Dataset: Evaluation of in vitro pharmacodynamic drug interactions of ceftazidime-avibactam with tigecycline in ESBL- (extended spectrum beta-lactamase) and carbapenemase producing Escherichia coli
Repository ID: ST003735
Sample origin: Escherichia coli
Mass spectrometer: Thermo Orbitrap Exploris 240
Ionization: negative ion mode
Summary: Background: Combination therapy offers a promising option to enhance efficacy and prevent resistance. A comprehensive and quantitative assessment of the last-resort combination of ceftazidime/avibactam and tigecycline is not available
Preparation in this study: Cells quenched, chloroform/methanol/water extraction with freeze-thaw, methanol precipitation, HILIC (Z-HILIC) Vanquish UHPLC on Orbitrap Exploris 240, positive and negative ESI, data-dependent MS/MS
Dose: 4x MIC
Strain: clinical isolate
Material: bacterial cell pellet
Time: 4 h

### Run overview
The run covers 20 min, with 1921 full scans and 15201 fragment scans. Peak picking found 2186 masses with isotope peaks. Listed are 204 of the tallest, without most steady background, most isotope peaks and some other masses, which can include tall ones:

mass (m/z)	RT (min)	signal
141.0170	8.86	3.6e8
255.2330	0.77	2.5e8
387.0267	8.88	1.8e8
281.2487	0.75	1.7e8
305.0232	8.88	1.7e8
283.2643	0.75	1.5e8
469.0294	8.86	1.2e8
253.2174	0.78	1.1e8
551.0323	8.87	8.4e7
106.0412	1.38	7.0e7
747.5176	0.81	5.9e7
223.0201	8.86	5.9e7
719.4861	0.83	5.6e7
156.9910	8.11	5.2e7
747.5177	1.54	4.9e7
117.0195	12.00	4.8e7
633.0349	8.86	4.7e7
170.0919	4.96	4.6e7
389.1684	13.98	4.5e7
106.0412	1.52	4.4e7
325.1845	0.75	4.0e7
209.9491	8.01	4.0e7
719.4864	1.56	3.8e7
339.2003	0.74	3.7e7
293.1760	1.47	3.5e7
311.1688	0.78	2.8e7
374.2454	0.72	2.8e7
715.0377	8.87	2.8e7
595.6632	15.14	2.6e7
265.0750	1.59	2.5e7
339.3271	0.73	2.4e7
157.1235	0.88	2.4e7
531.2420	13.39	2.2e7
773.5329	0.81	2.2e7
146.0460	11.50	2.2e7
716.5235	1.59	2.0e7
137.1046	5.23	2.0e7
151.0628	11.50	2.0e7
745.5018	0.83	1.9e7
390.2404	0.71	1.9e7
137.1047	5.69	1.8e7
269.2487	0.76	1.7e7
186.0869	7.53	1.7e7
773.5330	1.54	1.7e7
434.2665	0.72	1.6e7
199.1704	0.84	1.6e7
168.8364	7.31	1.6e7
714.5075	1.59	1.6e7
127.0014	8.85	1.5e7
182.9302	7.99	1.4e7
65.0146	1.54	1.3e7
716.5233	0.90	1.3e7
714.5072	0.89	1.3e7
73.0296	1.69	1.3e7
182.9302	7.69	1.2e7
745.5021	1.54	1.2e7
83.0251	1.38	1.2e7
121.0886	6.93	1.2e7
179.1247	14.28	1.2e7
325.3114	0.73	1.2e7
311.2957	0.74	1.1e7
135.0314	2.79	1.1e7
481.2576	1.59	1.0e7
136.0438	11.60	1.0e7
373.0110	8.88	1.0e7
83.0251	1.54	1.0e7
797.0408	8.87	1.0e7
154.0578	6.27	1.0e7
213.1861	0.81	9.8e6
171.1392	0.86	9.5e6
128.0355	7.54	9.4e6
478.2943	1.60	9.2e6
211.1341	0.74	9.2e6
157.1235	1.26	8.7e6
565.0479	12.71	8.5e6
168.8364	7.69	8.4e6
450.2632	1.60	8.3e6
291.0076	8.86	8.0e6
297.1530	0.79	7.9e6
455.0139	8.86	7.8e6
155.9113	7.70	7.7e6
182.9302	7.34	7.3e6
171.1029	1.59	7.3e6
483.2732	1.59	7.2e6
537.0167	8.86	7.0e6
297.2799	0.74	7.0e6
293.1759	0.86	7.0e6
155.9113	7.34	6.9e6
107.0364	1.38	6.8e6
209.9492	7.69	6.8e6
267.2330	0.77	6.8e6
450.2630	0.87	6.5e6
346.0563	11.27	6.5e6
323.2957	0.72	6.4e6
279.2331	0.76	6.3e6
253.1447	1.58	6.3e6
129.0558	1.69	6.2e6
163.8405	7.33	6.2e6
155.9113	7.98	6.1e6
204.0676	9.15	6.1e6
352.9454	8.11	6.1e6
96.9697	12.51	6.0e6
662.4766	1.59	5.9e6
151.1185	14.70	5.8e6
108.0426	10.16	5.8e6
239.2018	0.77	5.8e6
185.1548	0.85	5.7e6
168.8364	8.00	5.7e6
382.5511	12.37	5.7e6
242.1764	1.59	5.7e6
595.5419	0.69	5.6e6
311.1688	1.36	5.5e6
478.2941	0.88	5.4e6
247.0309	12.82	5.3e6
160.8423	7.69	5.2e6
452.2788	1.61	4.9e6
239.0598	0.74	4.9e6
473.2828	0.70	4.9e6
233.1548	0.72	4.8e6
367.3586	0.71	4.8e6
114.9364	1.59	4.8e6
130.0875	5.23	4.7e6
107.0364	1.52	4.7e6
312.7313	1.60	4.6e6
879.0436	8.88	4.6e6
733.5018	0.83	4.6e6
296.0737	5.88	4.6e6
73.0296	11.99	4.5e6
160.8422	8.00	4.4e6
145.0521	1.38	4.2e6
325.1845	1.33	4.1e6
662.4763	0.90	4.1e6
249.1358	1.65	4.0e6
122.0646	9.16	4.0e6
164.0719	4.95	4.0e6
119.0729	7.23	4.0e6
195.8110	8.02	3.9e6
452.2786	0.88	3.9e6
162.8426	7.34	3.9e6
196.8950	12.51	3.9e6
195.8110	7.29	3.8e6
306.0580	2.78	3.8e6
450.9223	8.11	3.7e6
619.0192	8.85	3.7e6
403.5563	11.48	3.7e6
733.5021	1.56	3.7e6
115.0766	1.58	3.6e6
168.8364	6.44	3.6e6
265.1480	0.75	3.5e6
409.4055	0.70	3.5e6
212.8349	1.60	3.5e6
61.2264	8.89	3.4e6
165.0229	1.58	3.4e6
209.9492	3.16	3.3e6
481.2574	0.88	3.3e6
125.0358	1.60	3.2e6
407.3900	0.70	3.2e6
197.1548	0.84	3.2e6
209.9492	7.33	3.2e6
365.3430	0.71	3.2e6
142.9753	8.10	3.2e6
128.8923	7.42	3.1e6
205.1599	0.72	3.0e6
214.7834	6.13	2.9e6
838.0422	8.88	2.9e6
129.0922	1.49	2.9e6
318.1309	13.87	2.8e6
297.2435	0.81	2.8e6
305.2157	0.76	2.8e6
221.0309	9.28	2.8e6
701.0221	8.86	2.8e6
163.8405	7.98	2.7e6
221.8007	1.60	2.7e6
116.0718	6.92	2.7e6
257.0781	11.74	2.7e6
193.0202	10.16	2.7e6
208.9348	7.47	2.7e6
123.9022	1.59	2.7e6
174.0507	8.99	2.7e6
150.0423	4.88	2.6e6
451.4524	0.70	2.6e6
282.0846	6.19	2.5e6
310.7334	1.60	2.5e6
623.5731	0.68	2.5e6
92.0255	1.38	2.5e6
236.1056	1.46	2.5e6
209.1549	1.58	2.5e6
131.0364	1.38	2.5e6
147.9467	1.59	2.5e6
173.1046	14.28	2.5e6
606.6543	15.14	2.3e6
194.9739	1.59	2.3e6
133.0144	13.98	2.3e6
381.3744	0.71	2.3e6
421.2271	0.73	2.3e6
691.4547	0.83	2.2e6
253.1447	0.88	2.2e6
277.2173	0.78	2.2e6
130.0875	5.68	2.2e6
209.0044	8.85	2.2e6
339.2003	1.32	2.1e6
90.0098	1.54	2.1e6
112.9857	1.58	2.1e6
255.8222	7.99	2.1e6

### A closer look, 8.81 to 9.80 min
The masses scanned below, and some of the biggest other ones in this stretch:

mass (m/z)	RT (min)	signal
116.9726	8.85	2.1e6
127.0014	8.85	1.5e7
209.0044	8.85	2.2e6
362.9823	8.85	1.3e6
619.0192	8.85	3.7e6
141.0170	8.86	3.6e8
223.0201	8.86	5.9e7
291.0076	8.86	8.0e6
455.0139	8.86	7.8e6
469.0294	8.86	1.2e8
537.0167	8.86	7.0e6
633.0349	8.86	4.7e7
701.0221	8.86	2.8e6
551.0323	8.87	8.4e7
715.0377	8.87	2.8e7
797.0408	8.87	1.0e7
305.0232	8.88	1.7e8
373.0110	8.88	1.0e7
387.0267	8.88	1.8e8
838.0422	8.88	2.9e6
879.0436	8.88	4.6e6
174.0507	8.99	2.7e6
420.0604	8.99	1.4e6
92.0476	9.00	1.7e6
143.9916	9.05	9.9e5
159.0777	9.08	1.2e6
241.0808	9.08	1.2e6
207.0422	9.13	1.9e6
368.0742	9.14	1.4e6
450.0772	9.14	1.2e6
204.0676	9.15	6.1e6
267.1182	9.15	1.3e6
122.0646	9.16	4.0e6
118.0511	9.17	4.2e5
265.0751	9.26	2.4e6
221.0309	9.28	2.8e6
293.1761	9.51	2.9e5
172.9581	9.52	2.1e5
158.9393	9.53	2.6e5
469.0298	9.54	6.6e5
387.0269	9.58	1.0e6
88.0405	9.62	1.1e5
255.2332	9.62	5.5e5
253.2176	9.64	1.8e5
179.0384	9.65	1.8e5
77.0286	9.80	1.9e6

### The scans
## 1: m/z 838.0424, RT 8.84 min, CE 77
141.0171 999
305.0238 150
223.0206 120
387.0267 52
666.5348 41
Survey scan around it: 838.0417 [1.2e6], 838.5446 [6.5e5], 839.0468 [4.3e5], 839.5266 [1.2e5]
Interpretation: Likely multiply charged ion. Another ion of the same compound would help confirm this. (p = 0.90)

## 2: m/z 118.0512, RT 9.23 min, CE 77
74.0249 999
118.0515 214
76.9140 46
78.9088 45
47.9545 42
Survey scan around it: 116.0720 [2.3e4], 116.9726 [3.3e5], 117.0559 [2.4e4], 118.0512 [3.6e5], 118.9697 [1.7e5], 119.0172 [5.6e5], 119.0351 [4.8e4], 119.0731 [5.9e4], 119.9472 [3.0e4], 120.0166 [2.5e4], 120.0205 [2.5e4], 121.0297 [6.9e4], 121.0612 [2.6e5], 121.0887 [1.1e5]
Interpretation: Ion C4H8NO3-, likely [M-H]- of C4H9NO3; structure open. (p = 0.94).
Candidates for C4H9NO3 [M-H]-, with the chance of each:
- threonine, CC(O)C(N)C(=O)O: 0.36
- O-methylserine, COCC(N)C(=O)O: 0.05
- other: 0.59
Fragment ions:
- m/z 74.0249 C2H4NO2-
- m/z 118.0515 C4H8NO3- precursor

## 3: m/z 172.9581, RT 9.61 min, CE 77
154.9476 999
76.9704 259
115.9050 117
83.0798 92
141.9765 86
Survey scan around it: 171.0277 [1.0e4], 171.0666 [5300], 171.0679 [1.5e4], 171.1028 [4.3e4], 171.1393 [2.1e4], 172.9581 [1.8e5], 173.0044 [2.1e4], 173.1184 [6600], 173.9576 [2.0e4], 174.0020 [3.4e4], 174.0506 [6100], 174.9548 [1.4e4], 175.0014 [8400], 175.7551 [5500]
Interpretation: Likely inorganic or metal-containing ion. (p = 0.65)

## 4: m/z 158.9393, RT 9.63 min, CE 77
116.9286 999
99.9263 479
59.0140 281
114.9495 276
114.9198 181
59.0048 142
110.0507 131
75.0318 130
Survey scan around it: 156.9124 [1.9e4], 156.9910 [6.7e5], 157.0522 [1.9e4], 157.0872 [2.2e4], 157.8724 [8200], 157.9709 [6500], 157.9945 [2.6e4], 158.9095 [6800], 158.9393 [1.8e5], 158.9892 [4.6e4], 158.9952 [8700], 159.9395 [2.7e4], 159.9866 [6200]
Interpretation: Likely inorganic or metal-containing ion. (p = 0.80)

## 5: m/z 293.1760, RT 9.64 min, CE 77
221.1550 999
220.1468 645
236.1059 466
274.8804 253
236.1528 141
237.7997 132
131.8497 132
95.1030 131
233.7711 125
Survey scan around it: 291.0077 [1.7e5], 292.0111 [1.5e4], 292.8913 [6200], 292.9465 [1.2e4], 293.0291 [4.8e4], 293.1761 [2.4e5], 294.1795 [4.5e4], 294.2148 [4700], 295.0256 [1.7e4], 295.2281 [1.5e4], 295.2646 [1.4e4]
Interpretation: Formula candidates: C17H25O4- 0.83. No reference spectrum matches.

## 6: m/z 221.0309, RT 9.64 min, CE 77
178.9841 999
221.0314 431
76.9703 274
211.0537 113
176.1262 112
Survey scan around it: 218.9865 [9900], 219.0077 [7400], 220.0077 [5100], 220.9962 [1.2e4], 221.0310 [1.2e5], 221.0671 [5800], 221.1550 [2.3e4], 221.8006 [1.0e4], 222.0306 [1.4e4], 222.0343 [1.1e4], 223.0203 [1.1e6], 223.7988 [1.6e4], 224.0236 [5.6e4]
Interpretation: Likely inorganic or metal-containing ion. (p = 0.65)

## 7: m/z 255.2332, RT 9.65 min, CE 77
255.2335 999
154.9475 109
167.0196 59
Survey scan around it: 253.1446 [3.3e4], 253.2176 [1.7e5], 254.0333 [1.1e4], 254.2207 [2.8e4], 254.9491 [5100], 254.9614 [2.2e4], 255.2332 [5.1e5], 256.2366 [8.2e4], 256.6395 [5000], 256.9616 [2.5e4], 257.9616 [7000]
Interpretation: Composition C16H31O2-; not identified further. This scan alone may not settle the call.

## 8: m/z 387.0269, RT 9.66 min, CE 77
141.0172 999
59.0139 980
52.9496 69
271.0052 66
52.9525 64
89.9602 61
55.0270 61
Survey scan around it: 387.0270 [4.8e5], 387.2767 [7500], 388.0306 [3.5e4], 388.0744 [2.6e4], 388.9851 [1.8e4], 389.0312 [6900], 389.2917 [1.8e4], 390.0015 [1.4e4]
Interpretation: Reads as salt cluster ion (C10H15O10Na4-). This scan alone may not settle the call. (p = 0.85)

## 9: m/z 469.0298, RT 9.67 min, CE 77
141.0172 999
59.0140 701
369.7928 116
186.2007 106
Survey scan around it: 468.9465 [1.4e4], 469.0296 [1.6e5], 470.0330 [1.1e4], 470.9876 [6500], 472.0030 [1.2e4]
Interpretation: Reads as salt cluster ion (C12H18O12Na5-). (p = 0.51)

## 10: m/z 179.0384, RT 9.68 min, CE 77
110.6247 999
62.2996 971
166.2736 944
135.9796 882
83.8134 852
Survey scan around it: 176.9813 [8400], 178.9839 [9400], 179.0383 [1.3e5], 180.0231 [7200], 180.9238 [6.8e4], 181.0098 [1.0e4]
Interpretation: Ion formula probably C6H11O4S-. This scan alone may not settle the call. Much of the strong signal is not assigned to this ion.

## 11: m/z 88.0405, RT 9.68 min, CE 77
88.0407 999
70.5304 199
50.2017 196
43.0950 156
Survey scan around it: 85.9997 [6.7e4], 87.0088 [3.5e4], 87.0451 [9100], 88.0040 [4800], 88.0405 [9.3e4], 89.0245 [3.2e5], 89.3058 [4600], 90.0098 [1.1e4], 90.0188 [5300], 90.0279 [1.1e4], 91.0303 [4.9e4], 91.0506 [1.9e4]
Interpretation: Composition C3H6NO2-; not identified further. This scan alone may not settle the call.

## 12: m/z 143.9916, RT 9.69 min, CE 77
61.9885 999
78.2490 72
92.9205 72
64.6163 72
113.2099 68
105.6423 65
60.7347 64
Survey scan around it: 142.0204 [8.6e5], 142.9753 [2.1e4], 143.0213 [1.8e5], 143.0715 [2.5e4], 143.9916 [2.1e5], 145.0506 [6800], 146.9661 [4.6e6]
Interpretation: Reads as salt cluster ion (C2H3NO5Na-). This scan alone may not settle the call. (p = 0.95)

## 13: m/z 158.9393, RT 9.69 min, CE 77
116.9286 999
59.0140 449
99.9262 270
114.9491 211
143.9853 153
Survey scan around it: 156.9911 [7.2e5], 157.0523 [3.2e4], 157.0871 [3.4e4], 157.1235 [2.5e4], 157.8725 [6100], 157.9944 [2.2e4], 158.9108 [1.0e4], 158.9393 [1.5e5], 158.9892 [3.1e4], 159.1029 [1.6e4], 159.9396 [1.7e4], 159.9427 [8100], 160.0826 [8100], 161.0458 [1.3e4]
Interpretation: Likely inorganic or metal-containing ion. (p = 0.80)

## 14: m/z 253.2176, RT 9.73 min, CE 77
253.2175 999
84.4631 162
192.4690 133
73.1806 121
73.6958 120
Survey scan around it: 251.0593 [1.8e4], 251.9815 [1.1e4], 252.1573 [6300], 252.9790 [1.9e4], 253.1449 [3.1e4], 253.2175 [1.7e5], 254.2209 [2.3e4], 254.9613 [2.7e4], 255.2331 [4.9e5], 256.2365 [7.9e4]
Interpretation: Composition C16H29O2-; not identified further. This scan alone may not settle the call.

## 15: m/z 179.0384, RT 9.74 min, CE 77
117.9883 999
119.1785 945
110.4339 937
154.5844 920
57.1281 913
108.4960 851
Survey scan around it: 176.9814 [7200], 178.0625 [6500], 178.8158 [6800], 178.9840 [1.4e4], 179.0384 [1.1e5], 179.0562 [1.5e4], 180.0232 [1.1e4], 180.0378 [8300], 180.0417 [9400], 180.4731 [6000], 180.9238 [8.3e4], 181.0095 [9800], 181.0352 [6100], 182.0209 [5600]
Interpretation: Ion formula probably C6H11O4S-. This scan alone may not settle the call. Much of the strong signal is not assigned to this ion.

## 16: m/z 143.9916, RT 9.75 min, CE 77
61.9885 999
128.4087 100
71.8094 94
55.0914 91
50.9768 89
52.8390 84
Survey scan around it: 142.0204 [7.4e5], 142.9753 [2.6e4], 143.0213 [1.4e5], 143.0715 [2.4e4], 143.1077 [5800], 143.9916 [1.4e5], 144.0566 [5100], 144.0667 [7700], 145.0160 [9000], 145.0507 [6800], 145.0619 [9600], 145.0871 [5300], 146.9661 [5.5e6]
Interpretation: Reads as salt cluster ion (C2H3NO5Na-). This scan alone may not settle the call. (p = 0.95)

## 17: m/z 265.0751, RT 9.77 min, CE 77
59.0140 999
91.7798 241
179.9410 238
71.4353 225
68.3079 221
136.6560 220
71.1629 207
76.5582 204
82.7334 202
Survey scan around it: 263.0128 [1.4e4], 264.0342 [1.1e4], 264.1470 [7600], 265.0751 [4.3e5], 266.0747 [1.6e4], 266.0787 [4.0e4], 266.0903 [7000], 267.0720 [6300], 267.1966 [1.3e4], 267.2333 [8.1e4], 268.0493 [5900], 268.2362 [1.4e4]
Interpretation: Ion formula probably C10H17O6S-. This scan alone may not settle the call. Much of the strong signal is not assigned to this ion.

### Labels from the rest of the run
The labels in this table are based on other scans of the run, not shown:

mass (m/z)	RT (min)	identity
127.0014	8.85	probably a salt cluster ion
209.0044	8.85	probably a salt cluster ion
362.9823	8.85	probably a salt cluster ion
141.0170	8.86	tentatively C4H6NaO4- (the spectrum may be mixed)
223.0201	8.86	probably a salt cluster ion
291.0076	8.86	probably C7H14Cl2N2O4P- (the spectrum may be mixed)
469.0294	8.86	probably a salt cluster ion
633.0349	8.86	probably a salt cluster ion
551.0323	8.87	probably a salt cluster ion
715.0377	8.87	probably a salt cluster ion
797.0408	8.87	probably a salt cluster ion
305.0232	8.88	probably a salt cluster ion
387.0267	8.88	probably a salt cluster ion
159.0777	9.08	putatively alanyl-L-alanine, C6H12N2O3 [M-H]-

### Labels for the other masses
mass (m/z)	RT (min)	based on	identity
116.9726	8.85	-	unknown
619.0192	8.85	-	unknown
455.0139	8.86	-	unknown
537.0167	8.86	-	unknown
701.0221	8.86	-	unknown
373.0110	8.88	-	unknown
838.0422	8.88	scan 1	probably a multiply charged ion
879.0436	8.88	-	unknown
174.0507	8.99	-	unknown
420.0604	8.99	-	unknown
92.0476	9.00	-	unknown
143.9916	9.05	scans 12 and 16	probably a salt cluster ion
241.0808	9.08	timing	probably [M-H+CH3COONa]- of the molecule that gives 159.0777 (putatively alanyl-L-alanine)
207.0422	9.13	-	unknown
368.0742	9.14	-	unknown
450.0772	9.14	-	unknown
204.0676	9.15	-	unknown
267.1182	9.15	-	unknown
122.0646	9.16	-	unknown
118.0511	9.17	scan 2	probably C4H9NO3 [M-H]-
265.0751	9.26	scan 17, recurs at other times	tentatively C10H17O6S- (the spectrum may be mixed) (perhaps background, or a peak's tail)
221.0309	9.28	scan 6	probably an inorganic or metal-containing ion
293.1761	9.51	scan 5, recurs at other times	unknown (perhaps background, or a peak's tail)
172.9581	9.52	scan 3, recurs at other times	probably an inorganic or metal-containing ion (perhaps background, or a peak's tail)
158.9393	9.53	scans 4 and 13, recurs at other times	probably an inorganic or metal-containing ion (perhaps background, or a peak's tail)
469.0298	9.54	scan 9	probably a salt cluster ion
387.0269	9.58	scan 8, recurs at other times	probably a salt cluster ion (perhaps background, or a peak's tail)
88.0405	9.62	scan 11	probably C3H6NO2-
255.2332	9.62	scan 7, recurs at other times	probably C16H31O2- (perhaps background, or a peak's tail)
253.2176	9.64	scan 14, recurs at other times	probably C16H29O2- (perhaps background, or a peak's tail)
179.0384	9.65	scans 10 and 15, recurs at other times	tentatively C6H11O4S- (the spectrum may be mixed) (perhaps background, or a peak's tail)
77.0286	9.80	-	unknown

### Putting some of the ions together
- At 9.08 min, 2 masses probably come from one molecule, putatively alanyl-L-alanine (C6H12N2O3): 159.0777 [M-H]- and 241.0808 [M-H+CH3COONa]-.